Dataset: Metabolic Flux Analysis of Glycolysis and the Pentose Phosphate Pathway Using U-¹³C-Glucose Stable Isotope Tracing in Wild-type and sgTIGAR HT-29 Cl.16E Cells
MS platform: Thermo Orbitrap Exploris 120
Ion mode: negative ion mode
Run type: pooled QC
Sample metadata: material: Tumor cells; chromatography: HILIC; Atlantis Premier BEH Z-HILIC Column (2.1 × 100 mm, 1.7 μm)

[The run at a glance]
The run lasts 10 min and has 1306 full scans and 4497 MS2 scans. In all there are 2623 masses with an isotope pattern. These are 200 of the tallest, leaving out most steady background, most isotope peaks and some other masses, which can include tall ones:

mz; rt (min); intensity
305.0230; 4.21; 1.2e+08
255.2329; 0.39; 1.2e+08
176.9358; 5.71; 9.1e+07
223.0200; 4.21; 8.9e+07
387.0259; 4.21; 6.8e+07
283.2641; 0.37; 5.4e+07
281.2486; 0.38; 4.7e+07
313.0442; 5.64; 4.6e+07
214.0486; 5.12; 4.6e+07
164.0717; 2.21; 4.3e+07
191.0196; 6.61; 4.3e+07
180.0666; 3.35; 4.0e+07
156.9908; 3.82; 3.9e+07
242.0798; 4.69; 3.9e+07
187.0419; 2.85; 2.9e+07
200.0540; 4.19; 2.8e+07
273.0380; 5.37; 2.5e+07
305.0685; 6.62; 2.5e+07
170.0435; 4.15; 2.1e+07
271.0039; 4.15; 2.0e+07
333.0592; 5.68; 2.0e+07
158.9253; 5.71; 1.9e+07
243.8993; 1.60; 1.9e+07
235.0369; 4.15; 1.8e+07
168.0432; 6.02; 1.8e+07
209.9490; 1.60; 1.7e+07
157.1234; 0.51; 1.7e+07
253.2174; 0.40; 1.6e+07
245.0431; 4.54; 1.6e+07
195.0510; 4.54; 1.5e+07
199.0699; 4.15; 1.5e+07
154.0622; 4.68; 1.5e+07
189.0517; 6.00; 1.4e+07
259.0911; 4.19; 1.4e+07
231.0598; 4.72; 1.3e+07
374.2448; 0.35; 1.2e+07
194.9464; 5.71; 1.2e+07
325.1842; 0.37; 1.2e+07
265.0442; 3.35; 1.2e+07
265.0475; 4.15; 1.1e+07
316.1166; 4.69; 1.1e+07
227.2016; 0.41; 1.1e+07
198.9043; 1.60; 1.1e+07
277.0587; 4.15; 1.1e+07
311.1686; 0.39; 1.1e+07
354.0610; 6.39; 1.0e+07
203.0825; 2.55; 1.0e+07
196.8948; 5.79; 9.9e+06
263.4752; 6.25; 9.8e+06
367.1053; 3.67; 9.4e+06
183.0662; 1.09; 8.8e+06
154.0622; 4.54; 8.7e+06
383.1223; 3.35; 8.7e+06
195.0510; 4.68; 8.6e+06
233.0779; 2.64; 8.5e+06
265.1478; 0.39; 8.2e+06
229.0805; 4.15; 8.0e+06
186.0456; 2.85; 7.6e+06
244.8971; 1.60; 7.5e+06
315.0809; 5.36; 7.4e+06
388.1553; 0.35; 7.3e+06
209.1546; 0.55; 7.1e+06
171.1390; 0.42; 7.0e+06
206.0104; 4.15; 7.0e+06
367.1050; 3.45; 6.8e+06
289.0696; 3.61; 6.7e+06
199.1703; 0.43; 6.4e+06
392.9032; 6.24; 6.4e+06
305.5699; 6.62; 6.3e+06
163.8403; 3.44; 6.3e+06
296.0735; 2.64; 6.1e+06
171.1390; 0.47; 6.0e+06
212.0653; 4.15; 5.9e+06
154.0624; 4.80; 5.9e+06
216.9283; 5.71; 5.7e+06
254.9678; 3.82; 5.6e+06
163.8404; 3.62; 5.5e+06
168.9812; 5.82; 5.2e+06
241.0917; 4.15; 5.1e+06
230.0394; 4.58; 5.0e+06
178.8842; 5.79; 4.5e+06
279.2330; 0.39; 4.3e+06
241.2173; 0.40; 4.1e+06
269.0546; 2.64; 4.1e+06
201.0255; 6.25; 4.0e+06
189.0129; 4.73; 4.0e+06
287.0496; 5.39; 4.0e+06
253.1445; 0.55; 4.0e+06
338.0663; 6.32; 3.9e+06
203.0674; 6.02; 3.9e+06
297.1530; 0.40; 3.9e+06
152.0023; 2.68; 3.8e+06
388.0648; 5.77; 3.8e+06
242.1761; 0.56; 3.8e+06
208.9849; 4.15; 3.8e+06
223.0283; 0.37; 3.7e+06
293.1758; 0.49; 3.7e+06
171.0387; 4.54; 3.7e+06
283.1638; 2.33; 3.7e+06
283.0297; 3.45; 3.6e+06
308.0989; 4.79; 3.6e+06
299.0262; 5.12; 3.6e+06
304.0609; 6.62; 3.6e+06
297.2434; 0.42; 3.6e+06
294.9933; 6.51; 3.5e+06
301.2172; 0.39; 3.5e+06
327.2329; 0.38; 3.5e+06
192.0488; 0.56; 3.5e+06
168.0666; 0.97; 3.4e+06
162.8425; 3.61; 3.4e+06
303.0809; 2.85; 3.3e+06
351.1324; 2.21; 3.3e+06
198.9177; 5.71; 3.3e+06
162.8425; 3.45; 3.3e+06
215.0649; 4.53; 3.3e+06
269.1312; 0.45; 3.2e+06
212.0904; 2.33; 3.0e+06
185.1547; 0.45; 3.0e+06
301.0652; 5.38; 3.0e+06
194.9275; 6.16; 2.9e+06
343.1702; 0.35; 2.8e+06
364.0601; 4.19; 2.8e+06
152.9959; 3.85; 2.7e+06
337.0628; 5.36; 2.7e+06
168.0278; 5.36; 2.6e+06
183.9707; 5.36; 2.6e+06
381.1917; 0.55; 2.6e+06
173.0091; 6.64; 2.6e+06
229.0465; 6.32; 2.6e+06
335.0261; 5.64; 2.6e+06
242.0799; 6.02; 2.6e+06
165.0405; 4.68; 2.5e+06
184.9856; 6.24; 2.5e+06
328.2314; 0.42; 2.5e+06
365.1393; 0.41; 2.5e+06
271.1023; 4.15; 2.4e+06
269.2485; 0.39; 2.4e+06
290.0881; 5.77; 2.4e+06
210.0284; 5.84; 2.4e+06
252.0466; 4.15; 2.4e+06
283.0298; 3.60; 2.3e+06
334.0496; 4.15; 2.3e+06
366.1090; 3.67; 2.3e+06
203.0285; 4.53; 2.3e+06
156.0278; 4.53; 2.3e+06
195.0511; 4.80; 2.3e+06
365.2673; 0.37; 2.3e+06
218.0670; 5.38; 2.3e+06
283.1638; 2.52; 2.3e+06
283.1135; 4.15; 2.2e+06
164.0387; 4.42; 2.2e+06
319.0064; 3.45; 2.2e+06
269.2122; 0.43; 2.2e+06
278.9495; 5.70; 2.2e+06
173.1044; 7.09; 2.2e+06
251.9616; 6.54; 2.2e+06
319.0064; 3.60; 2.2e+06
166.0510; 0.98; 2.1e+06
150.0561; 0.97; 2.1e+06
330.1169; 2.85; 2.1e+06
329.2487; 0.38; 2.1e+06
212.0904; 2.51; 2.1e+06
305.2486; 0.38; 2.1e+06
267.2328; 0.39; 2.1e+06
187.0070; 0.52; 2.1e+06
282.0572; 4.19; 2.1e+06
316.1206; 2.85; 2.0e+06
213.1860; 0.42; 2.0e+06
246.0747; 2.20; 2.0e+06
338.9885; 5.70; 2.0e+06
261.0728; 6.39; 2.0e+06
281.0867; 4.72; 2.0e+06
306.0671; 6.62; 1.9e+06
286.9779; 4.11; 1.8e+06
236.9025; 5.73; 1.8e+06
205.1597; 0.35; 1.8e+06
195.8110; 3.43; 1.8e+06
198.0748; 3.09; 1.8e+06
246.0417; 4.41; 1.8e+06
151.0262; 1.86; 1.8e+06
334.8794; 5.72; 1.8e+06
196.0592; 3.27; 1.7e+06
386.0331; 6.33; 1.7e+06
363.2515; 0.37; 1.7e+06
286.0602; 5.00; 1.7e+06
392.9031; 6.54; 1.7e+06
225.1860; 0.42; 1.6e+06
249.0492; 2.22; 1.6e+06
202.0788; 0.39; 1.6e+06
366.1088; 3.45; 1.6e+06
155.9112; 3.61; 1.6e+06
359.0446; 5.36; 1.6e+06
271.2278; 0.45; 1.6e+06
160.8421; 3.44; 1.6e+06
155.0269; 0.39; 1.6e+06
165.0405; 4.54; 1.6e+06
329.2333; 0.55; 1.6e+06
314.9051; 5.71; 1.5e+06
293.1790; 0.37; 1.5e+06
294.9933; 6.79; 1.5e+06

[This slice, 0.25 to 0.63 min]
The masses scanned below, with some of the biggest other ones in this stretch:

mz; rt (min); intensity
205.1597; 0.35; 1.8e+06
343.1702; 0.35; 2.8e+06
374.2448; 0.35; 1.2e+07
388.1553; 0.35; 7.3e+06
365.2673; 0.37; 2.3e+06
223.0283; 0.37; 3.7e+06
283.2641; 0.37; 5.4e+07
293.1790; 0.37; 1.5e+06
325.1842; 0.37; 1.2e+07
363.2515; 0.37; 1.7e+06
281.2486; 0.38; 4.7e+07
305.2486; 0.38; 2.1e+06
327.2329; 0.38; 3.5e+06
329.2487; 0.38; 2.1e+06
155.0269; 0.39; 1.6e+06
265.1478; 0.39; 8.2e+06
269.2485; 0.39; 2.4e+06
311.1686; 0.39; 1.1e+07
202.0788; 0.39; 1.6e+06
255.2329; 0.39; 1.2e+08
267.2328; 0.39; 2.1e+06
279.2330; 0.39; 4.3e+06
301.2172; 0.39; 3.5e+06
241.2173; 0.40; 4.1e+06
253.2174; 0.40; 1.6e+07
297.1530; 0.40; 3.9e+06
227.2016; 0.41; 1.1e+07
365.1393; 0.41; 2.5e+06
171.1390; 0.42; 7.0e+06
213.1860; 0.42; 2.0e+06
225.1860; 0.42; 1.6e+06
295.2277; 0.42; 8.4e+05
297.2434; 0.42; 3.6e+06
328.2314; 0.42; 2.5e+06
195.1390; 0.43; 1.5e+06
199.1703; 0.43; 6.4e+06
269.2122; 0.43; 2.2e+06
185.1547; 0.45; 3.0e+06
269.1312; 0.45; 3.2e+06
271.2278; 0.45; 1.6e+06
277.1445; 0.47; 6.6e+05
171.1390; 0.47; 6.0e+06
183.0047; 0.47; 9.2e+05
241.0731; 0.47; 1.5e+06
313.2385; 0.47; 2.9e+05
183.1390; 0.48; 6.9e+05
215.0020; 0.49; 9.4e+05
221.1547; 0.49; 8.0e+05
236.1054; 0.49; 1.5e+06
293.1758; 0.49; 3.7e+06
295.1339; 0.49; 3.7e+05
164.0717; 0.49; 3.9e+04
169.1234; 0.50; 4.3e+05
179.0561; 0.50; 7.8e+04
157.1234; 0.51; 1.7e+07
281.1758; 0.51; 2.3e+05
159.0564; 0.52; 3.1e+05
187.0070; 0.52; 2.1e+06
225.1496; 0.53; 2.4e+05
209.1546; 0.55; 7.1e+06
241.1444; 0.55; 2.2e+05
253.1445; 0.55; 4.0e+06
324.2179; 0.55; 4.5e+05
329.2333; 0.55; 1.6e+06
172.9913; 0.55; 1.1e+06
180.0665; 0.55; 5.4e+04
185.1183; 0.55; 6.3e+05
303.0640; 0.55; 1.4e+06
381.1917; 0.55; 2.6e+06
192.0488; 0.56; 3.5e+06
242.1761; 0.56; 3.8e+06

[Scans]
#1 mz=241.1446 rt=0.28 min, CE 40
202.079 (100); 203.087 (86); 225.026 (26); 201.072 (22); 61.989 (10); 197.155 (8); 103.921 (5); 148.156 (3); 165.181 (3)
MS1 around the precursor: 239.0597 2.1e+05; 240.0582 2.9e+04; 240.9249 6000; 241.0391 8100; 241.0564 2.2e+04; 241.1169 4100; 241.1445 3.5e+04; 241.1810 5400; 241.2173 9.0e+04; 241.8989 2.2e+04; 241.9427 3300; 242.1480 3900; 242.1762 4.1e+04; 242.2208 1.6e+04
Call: Best ion formula, uncertain: C13H21O4-. Another ion of the same compound would help confirm this. Some main peaks are unassigned, so the spectrum may be mixed. The spectrum may be mixed.

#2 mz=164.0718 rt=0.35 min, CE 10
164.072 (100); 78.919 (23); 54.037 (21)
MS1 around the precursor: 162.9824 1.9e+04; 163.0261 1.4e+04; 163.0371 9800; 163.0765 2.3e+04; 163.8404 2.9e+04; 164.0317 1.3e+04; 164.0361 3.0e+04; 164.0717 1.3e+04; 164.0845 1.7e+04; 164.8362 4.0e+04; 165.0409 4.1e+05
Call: The ion is C9H10NO2-. This scan alone may not settle the call. The spectrum may be mixed.

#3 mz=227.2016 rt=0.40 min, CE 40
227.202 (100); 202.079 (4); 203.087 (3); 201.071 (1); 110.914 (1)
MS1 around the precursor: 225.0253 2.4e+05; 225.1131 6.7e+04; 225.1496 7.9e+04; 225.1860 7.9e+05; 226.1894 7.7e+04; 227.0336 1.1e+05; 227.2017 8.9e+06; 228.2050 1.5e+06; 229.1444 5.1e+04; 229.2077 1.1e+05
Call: The ion is C14H27O2-.

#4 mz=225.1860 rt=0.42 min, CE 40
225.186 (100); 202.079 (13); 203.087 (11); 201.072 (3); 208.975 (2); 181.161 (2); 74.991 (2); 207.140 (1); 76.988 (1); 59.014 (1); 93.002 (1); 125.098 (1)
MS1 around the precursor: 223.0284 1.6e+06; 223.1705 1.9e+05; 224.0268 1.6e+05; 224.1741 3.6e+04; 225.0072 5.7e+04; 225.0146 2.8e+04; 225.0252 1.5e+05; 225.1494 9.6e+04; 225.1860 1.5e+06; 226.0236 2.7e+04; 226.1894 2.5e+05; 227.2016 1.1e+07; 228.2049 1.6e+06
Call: The ion is C14H25O2-.

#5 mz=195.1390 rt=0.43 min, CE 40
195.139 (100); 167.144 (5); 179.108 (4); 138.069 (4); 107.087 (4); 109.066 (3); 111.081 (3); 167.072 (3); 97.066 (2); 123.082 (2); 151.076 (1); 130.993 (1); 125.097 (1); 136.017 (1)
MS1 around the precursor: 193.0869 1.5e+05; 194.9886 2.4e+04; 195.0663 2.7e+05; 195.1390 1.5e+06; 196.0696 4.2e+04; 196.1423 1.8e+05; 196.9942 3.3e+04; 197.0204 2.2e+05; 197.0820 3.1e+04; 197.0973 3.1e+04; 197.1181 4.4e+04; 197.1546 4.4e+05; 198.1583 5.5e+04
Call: The ion is C12H19O2-. Confidence 1.00.
Peak assignments:
195.139 = C12H19O2- precursor
179.108 = C11H15O2- (CH4 lost)
167.144 = C11H19O- (CO lost)
151.076 = C9H11O2- (C3H8 lost)
138.069 = C8H10O2-•
125.097 = C8H13O- (C4H6O lost)
123.082 = C8H11O- (C4H8O lost)
111.081 = C7H11O- (C5H8O lost)
109.066 = C7H9O- (C5H10O lost)
107.087 = C8H11- (C4H8O2 lost)
97.066 = C6H9O- (C6H10O lost)

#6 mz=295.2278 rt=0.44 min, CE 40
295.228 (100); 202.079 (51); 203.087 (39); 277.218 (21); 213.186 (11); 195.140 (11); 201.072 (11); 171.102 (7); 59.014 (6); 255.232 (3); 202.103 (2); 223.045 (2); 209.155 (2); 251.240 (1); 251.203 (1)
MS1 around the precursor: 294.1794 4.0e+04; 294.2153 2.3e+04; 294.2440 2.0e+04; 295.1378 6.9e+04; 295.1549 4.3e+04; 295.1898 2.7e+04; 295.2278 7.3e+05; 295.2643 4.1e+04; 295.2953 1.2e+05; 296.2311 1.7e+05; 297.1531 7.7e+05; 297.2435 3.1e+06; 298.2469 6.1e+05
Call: The ion is C18H31O3-.

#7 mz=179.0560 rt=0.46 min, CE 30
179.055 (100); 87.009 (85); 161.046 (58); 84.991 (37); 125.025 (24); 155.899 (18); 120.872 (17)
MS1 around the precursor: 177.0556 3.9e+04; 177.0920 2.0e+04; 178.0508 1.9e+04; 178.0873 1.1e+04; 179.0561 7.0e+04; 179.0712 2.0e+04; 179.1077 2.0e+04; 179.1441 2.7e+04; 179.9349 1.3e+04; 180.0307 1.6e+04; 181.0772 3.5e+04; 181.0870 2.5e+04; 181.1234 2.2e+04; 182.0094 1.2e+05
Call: C6H11O6-; most likely C6H12O6 as [M-H]-. No structure assigned. Confidence 0.96.
Possible structures for C6H12O6 [M-H]- (probability):
myo-Inositol, OC1C(O)C(O)C(O)C(O)C1O, p=0.42
none of these, p=0.58
Peak assignments:
179.055 = C6H11O6- precursor
161.046 = C6H9O5- (H2O lost)
125.025 = C6H5O3- (3 H2O lost)
87.009 = C3H3O3- (C3H8O3 lost)

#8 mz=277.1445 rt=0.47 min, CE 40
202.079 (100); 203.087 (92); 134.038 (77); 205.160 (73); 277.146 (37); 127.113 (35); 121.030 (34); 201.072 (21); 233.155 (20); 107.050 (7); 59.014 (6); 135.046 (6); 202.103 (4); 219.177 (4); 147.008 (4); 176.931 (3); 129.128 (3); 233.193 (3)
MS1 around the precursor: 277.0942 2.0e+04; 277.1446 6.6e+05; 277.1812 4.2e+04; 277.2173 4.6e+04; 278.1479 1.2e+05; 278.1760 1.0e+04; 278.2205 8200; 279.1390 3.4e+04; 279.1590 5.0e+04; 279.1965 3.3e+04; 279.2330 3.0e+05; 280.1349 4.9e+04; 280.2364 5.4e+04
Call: The ion is C16H21O4-. Confidence 1.00. Class: Benzene and substituted derivatives.
Peak assignments:
277.146 = C16H21O4- precursor
233.155 = C15H21O2- (CO2 lost)
205.160 = C14H21O- (C2O3 lost)
135.046 = C8H7O2- (C8H14O2 lost)
134.038 = C8H6O2-•
127.113 = C8H15O- (C8H6O3 lost)
121.030 = C7H5O2- (C9H16O2 lost)
107.050 = C7H7O- (C9H14O3 lost)
59.014 = C2H3O2-

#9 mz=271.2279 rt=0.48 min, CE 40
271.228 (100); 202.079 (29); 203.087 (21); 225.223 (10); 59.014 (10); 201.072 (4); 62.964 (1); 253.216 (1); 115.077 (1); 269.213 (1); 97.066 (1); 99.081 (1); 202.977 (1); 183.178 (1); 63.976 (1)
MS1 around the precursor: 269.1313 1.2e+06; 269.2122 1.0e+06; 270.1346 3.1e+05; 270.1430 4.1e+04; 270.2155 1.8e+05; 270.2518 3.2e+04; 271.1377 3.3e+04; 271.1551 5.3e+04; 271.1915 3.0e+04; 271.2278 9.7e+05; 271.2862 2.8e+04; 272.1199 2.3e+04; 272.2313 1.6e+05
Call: Best ion formula, uncertain: C16H31O3-.

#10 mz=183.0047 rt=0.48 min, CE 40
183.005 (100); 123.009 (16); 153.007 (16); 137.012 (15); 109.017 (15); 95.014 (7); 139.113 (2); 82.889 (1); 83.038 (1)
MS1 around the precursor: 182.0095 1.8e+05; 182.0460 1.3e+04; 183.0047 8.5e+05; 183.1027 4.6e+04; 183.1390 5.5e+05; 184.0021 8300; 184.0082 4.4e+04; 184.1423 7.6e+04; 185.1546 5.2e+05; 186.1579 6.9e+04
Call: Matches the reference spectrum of 2,4-Dinitrophenol. Formula C6H4N2O5, ion [M-H]-, structure O=[N+]([O-])c1ccc(O)c([N+](=O)[O-])c1. Class: Benzenoids / Phenols.
Peak assignments:
183.005 = C6H3N2O5- precursor
109.017 = C5H3NO2-•
95.014 = C5H3O2- (CN2O3 lost)

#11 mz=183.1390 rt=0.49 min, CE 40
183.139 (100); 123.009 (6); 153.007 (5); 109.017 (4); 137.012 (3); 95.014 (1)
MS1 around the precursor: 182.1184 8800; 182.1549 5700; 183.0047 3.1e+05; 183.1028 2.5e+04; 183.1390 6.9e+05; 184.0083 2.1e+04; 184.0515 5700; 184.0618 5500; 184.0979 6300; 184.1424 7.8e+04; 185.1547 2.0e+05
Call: C11H19O2-; most likely C11H20O2 as [M-H]-. No structure assigned.

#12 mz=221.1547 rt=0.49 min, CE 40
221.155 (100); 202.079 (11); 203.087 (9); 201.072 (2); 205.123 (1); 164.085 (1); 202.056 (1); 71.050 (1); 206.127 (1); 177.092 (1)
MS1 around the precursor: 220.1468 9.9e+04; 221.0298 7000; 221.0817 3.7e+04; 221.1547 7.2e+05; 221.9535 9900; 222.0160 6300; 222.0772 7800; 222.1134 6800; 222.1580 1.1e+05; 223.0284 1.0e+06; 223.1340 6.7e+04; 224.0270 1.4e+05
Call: Best ion formula, uncertain: C14H21O2-. May be an in-source fragment.

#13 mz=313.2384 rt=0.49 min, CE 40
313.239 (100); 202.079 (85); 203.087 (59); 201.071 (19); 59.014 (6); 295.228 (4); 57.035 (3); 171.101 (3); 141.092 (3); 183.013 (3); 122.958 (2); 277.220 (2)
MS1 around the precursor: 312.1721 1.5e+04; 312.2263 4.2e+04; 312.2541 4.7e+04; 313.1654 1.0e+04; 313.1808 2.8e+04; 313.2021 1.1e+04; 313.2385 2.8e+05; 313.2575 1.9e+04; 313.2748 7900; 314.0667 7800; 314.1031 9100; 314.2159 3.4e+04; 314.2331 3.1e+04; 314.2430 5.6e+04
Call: Best ion formula, uncertain: C18H33O4-. Some main peaks are unassigned, so the spectrum may be mixed.

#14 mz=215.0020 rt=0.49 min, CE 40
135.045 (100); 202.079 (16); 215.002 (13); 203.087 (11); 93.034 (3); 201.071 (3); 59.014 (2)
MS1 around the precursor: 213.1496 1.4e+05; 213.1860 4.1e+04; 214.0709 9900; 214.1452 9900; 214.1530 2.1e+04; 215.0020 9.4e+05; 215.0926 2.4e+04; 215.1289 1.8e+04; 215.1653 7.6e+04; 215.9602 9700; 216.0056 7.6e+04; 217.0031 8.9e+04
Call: C8H7O5S-; most likely C8H8O5S as [M-H]-. No structure assigned. Confidence 0.99. Class: Organic sulfuric acids and derivatives.
Possible structures for C8H8O5S [M-H]- (probability):
(5-ethenyl-2-hydroxyphenyl)oxidanesulfonic acid, C=Cc1ccc(O)c(OS(=O)(=O)O)c1, p=0.17
none of these, p=0.83
Peak assignments:
215.002 = C8H7O5S- precursor
135.045 = C8H7O2- (SO3 lost)

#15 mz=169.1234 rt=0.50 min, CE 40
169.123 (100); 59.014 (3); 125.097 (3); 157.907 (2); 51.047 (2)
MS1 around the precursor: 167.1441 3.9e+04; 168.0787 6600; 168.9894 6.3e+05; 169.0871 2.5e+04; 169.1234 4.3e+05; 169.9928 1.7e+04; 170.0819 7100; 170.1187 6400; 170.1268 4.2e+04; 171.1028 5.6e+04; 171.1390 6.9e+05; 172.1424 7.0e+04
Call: C10H17O2-; most likely C10H18O2 as [M-H]-. No structure assigned. Confidence 0.84. The spectrum may be mixed.
Peak assignments:
169.123 = C10H17O2- precursor
125.097 = C8H13O- (C2H4O lost)
59.014 = C2H3O2- (C8H14 lost)

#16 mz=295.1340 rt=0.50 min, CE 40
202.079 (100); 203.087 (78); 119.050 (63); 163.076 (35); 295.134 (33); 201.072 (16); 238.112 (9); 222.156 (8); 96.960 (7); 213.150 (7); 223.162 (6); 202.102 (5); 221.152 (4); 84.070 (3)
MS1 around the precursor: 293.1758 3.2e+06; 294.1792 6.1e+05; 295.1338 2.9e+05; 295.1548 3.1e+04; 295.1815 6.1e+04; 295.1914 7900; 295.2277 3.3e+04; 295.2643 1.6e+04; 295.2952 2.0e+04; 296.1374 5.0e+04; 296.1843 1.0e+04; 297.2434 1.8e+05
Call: Best ion formula, uncertain: C19H19O3-. Confidence 0.67.
Peak assignments:
295.134 = C19H19O3- precursor
163.076 = C10H11O2- (C9H8O lost)
119.050 = C8H7O- (C11H12O2 lost)

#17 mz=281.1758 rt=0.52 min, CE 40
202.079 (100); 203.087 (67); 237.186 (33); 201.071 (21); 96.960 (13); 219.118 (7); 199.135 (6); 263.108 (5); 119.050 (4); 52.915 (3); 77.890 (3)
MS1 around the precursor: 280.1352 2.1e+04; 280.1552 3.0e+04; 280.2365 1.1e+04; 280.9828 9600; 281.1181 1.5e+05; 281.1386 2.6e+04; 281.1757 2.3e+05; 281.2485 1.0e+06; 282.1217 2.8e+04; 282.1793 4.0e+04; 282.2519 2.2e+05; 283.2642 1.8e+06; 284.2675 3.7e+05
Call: Best ion formula, uncertain: C16H25O4-. The spectrum may be mixed.

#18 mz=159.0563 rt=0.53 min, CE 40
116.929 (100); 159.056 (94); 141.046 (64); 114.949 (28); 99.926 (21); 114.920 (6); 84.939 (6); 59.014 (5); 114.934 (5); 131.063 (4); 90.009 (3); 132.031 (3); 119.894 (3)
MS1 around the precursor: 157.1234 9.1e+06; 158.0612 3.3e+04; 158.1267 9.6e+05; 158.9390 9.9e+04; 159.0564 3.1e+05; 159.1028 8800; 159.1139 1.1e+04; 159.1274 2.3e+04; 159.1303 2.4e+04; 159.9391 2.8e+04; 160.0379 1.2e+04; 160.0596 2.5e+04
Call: Neutral losses: H2O to 141.046. By mass alone: 141.046 C9H5N2-. No formula scored well. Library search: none.

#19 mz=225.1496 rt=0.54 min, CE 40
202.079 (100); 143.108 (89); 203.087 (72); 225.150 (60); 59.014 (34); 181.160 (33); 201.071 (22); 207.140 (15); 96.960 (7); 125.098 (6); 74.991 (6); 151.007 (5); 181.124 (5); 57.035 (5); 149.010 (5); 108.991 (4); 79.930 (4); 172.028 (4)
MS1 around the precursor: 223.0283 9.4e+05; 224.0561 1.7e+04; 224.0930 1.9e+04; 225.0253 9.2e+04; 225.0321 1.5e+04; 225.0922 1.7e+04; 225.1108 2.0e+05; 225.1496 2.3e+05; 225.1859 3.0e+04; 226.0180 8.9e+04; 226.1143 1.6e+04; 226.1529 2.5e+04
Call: C13H21O3-; most likely C13H22O3 as [M-H]-. No structure assigned. The spectrum may be mixed.

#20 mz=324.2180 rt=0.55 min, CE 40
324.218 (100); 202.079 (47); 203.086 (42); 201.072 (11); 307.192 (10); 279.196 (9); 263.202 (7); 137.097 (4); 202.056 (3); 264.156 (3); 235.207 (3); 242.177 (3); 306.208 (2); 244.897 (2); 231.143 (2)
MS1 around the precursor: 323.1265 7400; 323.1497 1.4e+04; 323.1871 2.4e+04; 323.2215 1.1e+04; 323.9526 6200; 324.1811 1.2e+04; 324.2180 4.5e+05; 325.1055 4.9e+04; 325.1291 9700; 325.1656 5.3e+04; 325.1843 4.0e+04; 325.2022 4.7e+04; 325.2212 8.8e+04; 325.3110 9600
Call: Best ion formula, uncertain: C18H30NO4-.

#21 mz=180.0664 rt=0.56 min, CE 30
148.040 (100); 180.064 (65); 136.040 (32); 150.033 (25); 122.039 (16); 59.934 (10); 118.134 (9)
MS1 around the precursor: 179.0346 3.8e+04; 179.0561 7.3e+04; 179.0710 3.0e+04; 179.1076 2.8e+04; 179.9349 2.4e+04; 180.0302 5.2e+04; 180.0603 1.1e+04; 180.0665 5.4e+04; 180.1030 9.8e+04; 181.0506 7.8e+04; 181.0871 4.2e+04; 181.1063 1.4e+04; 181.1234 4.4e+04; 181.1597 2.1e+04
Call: C9H10NO3-; most likely C9H11NO3 as [M-H]-. No structure assigned. Confidence 0.91.
Peak assignments:
148.040 = C8H6NO2- (CH4O lost)
136.040 = C7H6NO2- (C2H4O lost)

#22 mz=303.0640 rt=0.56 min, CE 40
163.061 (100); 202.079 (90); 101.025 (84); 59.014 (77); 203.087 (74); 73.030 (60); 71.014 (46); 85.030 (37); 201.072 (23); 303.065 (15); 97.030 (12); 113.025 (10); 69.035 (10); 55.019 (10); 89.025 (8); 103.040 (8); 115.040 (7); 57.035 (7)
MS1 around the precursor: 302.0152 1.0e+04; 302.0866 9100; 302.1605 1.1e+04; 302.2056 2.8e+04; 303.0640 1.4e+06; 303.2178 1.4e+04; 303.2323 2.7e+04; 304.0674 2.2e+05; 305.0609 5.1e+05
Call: By mass alone: 163.061 C6H11O5-, 115.040 C5H7O3-, 113.025 C5H5O3-, 103.040 C4H7O3-, 101.025 C4H5O3-, 97.030 C5H5O2-, 89.025 C3H5O3-, 85.030 C4H5O2-, 73.030 C3H5O2-, 71.014 C3H3O2-, 69.035 C4H5O-, 59.014 C2H3O2-, 57.035 C3H5O-, 55.019 C3H3O-. No formula scored well. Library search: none.

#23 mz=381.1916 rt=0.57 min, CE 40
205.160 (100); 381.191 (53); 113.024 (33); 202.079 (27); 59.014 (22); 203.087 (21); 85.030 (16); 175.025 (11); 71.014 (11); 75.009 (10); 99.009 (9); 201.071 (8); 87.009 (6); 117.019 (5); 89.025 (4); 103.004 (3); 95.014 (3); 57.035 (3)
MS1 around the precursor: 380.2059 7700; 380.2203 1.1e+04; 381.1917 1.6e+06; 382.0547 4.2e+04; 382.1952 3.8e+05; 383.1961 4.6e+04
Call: C20H29O7-; most likely C20H30O7 as [M-H]-. No structure assigned. Confidence 0.91. Class: Organooxygen compounds.
Peak assignments:
381.191 = C20H29O7- precursor
205.160 = C14H21O- (C6H8O6 lost)
175.025 = C6H7O6-
117.019 = C4H5O4-
113.024 = C5H5O3-
99.009 = C4H3O3-
87.009 = C3H3O3-
85.030 = C4H5O2-
75.009 = C2H3O3-
71.014 = C3H3O2-
59.014 = C2H3O2-

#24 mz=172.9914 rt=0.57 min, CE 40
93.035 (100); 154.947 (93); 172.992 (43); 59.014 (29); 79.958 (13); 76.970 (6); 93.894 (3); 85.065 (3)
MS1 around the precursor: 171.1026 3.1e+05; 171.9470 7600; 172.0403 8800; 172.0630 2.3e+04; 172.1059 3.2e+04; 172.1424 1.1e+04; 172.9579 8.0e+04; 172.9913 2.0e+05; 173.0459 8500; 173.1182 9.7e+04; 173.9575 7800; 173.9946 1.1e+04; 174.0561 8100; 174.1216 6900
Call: Tentatively Phenylsulfate, O=S(=O)(O)Oc1ccccc1 (C6H6O4S, [M-H]-). This scan alone may not settle the call. Confidence 0.60. The spectrum may be mixed.
Possible structures for C6H6O4S [M-H]- (probability):
Phenylsulfate, O=S(=O)(O)Oc1ccccc1, p=0.60
O-phenolsulfonic acid, O=S(=O)(O)c1ccccc1O, p=0.06
none of these, p=0.34
Peak assignments:
172.992 = C6H5O4S- precursor
93.035 = C6H5O- (SO3 lost)
76.970 = CHO2S- (C5H4O2 lost)
59.014 = C2H3O2- (C4H2O2S lost)

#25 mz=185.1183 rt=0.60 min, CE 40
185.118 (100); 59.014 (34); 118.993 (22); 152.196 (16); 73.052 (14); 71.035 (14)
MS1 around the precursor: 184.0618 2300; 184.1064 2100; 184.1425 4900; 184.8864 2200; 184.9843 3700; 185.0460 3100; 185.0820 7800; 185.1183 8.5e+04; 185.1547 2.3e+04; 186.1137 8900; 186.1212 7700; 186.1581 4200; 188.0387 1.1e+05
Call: The ion is C10H17O3-.

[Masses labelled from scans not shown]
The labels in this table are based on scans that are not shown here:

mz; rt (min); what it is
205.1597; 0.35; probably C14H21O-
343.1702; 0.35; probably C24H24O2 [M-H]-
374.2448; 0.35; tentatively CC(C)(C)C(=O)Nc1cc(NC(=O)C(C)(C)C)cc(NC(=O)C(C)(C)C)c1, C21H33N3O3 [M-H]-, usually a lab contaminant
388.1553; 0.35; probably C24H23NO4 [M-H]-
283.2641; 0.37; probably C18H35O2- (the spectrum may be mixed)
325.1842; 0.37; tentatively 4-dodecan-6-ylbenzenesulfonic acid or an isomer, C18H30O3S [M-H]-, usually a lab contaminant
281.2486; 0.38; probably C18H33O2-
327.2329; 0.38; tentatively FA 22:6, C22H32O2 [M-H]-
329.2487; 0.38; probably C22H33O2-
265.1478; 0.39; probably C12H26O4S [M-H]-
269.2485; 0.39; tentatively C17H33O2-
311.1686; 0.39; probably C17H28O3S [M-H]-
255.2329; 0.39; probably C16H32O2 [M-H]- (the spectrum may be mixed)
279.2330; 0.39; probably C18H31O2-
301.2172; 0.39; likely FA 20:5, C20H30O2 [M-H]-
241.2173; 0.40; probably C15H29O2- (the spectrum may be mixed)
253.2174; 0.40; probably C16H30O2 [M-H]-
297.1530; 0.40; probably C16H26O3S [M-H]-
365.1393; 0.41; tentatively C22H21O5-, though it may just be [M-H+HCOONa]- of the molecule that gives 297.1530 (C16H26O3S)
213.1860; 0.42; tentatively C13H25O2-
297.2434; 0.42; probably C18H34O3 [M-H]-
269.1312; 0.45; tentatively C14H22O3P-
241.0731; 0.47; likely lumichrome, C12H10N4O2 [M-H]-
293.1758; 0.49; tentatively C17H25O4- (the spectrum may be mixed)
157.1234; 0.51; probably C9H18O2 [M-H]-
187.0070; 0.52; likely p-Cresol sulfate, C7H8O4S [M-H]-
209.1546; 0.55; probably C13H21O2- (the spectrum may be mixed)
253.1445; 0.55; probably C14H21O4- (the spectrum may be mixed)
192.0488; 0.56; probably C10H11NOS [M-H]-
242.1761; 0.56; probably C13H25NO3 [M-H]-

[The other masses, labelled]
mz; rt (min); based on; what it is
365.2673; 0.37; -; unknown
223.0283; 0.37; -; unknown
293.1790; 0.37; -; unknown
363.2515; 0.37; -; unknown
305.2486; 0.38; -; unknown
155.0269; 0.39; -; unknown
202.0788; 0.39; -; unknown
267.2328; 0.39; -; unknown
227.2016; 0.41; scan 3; probably C14H27O2-
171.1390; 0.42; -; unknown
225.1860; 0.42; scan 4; probably C14H25O2-
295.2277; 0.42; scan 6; probably C18H31O3-
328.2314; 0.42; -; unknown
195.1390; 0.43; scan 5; C12H19O2-
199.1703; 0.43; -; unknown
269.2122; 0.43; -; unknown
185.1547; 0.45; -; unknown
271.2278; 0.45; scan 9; tentatively C16H31O3-
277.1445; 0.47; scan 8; C16H21O4-
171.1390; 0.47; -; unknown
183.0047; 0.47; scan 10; putatively 2,4-Dinitrophenol, C6H4N2O5 [M-H]-
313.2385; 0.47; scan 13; tentatively C18H33O4- (the spectrum may be mixed)
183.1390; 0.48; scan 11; probably C11H20O2 [M-H]-
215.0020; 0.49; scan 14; probably C8H8O5S [M-H]-
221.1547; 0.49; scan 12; tentatively C14H21O2-
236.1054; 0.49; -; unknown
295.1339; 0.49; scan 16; tentatively C19H19O3-
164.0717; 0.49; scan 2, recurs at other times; probably C9H10NO2- (the spectrum may be mixed) (perhaps background, or a peak's tail)
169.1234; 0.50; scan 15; probably C10H18O2 [M-H]- (the spectrum may be mixed)
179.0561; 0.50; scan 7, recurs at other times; probably C6H12O6 [M-H]- (perhaps background, or a peak's tail)
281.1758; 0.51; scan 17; tentatively C16H25O4- (the spectrum may be mixed)
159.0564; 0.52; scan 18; unknown
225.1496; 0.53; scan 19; probably C13H22O3 [M-H]- (the spectrum may be mixed)
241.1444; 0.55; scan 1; tentatively C13H21O4- (the spectrum may be mixed)
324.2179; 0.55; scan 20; tentatively C18H30NO4-
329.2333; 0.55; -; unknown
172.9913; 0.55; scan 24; tentatively Phenylsulfate, C6H6O4S [M-H]- (the spectrum may be mixed)
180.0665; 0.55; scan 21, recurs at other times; probably C9H11NO3 [M-H]- (perhaps background, or a peak's tail)
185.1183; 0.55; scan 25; probably C10H17O3-
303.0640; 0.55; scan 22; unknown
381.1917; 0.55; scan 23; probably C20H30O7 [M-H]-